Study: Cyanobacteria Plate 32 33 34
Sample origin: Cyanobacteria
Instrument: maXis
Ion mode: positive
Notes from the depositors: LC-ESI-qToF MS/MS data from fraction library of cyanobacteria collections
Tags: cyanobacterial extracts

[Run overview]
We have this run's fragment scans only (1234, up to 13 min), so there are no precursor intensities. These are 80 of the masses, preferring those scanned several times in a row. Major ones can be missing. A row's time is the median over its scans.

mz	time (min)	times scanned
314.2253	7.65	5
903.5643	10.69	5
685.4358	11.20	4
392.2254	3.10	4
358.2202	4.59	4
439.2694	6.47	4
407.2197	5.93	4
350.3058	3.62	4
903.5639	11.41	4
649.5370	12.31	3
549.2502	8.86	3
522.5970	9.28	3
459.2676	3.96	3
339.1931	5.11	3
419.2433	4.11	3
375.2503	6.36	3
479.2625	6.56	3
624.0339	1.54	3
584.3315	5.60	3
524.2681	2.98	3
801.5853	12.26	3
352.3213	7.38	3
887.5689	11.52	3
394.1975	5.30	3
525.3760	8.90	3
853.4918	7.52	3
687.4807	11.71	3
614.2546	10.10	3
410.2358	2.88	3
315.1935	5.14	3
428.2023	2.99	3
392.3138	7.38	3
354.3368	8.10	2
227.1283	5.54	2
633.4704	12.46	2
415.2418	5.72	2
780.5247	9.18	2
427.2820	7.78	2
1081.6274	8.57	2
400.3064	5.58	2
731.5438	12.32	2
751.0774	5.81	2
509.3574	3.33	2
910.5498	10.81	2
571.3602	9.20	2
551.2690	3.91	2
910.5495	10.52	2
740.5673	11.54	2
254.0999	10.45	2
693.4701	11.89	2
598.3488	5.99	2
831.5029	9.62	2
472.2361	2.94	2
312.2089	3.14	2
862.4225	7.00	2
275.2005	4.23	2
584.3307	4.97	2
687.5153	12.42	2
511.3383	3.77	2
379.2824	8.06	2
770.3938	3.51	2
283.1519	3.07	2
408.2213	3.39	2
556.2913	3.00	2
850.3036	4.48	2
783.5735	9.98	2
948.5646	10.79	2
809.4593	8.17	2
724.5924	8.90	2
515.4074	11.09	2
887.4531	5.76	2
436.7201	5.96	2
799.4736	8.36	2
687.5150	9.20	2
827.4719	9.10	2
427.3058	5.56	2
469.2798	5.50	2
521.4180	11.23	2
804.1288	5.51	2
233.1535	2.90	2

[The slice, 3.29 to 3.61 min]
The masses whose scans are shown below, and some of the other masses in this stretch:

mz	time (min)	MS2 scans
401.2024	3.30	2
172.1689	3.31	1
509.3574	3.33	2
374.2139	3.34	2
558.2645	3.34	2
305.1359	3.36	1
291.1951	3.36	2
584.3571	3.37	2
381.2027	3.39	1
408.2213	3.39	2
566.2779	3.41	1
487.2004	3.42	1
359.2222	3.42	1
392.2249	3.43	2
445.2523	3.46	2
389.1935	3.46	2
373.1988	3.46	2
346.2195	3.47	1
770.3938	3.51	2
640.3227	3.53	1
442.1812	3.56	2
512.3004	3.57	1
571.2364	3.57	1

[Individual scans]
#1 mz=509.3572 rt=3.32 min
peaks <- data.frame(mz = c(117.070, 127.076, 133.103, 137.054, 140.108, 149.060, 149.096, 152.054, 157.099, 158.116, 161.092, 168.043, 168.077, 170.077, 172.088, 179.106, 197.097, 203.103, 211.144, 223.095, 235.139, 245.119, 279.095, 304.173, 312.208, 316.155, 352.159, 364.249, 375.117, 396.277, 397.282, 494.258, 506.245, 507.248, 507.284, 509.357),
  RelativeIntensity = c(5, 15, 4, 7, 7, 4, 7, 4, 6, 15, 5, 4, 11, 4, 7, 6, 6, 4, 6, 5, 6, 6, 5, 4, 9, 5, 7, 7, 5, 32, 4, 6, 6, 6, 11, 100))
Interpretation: Fragments with one fitting formula: 127.076 C7H11O2+, 117.070 C9H9+.

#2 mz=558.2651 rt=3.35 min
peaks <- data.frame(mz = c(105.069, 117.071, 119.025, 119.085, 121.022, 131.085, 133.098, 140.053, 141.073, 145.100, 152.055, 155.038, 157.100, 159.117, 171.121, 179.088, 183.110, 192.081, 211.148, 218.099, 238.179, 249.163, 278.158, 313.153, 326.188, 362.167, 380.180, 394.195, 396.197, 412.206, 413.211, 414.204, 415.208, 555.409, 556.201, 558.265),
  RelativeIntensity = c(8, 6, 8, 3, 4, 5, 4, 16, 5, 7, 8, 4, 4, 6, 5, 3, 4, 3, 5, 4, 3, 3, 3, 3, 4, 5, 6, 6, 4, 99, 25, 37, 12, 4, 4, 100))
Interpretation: Neutral losses: C6H10O4 to 412.206. Fragments with one fitting formula: 159.117 C12H15+, 145.100 C11H13+, 117.071 C9H9+, 105.069 C8H9+.

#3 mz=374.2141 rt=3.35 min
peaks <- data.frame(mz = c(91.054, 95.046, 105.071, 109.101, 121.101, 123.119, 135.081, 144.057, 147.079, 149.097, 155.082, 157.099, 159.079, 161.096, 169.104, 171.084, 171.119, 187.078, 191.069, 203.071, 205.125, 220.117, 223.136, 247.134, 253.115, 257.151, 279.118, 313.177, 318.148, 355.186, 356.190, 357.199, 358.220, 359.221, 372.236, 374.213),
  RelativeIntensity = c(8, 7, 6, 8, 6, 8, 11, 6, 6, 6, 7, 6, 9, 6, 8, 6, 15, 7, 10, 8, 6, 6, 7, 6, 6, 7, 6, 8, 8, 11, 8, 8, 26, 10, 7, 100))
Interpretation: Fragments with one fitting formula: 149.097 C10H13O+, 135.081 C9H11O+, 121.101 C9H13+, 109.101 C8H13+, 105.071 C8H9+, 91.054 C7H7+. Often a marker: 91.054 (benzyl or tropylium); isomers are possible.

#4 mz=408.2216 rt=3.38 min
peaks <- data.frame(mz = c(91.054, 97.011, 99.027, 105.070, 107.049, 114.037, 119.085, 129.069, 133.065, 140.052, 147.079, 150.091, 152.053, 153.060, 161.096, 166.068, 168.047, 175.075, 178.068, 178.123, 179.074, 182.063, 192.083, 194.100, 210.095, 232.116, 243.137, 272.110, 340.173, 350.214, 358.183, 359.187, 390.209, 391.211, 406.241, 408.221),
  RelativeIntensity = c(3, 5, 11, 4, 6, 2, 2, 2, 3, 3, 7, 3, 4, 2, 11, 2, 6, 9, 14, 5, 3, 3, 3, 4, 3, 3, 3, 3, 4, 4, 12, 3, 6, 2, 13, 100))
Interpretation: Tentative composition C22H34NO4S+. A better scan would help confirm this.
Fragment ions:
408.221 C22H34NO4S+ (precursor)
390.209 C22H32NO3S+
358.183 C21H28NO2S+
350.214 C20H32NO2S+
340.173 C21H26NOS+
243.137 C16H19O2+
232.116 C14H18NS+
210.095 C11H16NOS+
194.100 C11H16NS+
192.083 C11H14NS+
182.063 C9H12NOS+
178.123 C11H16NO+
178.068 C10H12NS+
175.075 C11H11O2+
168.047 C8H10NOS+
166.068 C9H12NS+
161.096 C11H13O+
153.060 C8H11NS+•
152.053 C8H10NS+
150.091 C9H12NO+
147.079 C10H11O+
140.052 C7H10NS+
133.065 C9H9O+
129.069 C10H9+
119.085 C9H11+
114.037 C5H8NS+
107.049 C7H7O+
105.070 C8H9+
99.027 C5H7S+
97.011 C5H5S+
91.054 C7H7+

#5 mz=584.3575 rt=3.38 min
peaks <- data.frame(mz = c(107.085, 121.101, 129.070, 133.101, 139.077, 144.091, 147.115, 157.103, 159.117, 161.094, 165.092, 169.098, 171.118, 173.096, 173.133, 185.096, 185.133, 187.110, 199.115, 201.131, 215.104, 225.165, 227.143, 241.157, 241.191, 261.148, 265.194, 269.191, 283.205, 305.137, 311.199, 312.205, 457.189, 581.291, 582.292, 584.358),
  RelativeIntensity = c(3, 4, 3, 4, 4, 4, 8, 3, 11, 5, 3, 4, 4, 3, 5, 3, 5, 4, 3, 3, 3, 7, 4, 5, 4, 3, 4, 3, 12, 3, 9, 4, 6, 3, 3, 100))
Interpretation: Fragments with one fitting formula: 173.133 C13H17+, 159.117 C12H15+, 133.101 C10H13+, 129.070 C10H9+, 121.101 C9H13+.

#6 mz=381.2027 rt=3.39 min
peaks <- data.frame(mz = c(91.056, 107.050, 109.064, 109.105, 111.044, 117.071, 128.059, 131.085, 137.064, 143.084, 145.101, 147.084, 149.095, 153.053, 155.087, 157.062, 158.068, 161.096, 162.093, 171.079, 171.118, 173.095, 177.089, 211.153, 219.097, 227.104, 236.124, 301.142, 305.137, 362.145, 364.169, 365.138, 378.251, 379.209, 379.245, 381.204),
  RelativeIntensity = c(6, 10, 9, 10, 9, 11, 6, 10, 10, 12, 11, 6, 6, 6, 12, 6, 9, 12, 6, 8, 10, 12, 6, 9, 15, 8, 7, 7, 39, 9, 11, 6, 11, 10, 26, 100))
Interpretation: Tentative composition C22H30NaO4+. A better scan would help confirm this.

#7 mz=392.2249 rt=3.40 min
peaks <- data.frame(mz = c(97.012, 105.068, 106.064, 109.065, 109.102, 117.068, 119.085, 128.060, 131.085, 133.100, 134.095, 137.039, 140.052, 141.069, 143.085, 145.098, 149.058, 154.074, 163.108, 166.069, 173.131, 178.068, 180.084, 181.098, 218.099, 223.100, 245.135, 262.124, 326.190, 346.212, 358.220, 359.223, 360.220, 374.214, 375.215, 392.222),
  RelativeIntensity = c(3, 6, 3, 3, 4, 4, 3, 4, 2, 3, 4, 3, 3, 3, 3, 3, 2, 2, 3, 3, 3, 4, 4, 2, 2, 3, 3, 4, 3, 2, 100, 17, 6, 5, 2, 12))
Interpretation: Tentative composition C25H30NO3+. A better scan would help confirm this. Much of the strong signal is not assigned to this ion.

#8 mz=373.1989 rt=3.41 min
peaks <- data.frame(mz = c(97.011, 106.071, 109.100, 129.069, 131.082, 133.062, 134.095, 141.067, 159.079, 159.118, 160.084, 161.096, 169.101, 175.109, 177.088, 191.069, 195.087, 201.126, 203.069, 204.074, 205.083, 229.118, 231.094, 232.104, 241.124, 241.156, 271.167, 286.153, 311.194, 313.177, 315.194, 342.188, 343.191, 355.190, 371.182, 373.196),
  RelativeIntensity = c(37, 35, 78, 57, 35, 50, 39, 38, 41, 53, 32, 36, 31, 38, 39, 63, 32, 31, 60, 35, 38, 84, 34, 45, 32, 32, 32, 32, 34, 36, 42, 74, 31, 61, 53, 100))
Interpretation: Tentative composition C20H30NaO5+.
Fragment ions:
373.196 C20H30NaO5+ (precursor)
313.177 C18H26NaO3+
286.153 C16H23NaO3+•
241.156 C15H22NaO+
205.083 C10H14NaO3+
203.069 C10H12NaO3+
177.088 C9H14NaO2+
175.109 C10H16NaO+
169.101 C13H13+
161.096 C11H13O+
159.118 C12H15+
159.079 C11H11O+
133.062 C7H10NaO+
129.069 C10H9+

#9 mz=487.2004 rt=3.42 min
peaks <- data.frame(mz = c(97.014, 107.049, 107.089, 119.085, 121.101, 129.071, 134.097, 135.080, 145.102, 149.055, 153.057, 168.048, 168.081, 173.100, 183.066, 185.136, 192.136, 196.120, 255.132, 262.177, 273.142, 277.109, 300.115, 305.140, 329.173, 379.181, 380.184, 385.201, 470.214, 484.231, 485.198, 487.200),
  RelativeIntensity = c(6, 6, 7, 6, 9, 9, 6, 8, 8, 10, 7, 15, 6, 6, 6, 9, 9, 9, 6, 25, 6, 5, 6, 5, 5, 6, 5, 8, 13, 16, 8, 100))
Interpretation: Fragments with one fitting formula: 145.102 C11H13+, 134.097 C9H12N+, 129.071 C10H9+, 121.101 C9H13+, 119.085 C9H11+.

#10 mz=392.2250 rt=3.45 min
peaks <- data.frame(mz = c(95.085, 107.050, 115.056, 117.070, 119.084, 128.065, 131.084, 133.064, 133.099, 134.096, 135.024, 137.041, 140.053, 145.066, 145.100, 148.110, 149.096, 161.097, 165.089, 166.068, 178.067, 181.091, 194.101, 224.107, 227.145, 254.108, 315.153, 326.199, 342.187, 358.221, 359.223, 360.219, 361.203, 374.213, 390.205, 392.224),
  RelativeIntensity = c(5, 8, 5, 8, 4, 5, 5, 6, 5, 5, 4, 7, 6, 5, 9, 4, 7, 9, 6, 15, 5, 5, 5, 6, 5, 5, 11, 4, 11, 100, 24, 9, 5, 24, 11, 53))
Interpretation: Neutral losses: H2O to 374.213. Fragments with one fitting formula: 149.096 C10H13O+, 117.070 C9H9+.

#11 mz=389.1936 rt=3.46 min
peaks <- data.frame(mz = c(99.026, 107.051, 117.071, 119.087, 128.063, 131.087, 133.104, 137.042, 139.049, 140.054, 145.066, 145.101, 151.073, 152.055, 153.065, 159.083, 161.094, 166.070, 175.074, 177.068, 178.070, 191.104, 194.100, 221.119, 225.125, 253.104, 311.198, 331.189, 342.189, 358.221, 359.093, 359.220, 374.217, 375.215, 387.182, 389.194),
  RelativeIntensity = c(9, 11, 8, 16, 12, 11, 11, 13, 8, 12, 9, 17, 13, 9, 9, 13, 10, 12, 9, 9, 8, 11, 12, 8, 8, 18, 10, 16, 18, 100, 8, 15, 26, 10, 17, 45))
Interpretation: Tentative composition C20H30NaO6+. A better scan would help confirm this. Much of the strong signal is not assigned to this ion.

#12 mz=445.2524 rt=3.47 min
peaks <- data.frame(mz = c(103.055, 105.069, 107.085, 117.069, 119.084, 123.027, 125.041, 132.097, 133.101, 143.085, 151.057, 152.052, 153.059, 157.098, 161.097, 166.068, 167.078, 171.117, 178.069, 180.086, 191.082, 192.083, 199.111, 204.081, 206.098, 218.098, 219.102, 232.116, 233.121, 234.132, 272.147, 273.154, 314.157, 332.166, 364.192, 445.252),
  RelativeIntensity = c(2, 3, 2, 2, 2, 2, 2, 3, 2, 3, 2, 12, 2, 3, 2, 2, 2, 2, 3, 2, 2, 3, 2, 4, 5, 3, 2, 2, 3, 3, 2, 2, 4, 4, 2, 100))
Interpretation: Fragments with one fitting formula: 171.117 C13H15+, 143.085 C11H11+, 133.101 C10H13+, 103.055 C8H7+.

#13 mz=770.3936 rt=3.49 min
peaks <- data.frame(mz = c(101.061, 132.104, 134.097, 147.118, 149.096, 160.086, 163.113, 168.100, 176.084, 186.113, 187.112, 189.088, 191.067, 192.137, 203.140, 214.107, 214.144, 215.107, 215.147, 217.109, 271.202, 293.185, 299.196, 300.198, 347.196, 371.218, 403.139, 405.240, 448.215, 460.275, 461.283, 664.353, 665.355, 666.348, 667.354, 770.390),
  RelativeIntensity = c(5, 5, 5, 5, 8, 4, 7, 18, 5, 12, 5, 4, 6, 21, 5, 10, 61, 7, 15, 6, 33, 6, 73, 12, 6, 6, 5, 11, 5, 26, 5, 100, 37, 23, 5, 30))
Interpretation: Fragments with one fitting formula: 147.118 C11H15+, 101.061 C5H9O2+.

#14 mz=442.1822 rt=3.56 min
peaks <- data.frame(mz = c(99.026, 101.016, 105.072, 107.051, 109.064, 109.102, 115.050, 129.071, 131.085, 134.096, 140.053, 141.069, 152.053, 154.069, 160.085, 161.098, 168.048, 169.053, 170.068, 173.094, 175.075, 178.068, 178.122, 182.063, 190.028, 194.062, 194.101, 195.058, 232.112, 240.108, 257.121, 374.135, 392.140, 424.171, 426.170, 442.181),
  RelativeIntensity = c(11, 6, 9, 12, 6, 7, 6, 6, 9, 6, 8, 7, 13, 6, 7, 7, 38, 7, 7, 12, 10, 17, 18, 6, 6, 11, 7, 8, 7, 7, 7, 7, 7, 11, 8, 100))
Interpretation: Neutral losses: H2O to 424.171. Fragments with one fitting formula: 134.096 C9H12N+, 115.050 C4H7N2O2+, 109.102 C8H13+.

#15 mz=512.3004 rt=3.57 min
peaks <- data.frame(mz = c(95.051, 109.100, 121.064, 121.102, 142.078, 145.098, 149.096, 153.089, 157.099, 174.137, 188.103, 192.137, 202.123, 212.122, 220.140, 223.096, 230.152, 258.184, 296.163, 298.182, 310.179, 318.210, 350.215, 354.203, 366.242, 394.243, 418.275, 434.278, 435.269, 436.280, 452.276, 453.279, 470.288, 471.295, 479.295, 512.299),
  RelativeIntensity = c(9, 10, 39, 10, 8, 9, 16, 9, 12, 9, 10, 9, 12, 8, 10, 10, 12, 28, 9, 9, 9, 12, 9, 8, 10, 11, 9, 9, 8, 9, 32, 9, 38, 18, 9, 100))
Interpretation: Neutral losses: C2H2O to 470.288, C2H4O2 to 452.276, C6H10O4 to 366.242. Fragments with one fitting formula: 121.102 C9H13+.

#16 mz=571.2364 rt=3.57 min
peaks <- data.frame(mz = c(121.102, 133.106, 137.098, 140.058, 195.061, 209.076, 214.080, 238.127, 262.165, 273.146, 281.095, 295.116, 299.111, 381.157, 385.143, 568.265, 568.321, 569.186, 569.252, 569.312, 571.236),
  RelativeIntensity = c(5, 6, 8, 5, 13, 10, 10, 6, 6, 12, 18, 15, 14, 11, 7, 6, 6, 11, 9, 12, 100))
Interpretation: Ion formula C25H40NaO13+; adduct and structure open. A better scan would help confirm this.

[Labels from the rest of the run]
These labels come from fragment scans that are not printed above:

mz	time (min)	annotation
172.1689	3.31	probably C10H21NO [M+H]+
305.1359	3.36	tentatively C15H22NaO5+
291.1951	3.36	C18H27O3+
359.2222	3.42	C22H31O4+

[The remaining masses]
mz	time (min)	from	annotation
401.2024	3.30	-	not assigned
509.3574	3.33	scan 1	not assigned
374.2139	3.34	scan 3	not assigned
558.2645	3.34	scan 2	not assigned
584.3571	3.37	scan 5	not assigned
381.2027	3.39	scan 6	tentatively C22H30NaO4+
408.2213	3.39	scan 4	tentatively C22H34NO4S+
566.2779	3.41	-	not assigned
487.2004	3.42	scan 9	not assigned
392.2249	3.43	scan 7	tentatively C25H30NO3+ (the spectrum may be mixed)
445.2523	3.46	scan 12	not assigned
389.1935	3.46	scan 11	tentatively C20H30NaO6+ (the spectrum may be mixed)
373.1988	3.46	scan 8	tentatively C20H30NaO5+
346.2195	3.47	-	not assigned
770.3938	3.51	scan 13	not assigned
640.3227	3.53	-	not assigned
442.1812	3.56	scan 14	not assigned
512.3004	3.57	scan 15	not assigned
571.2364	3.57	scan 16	probably C25H40NaO13+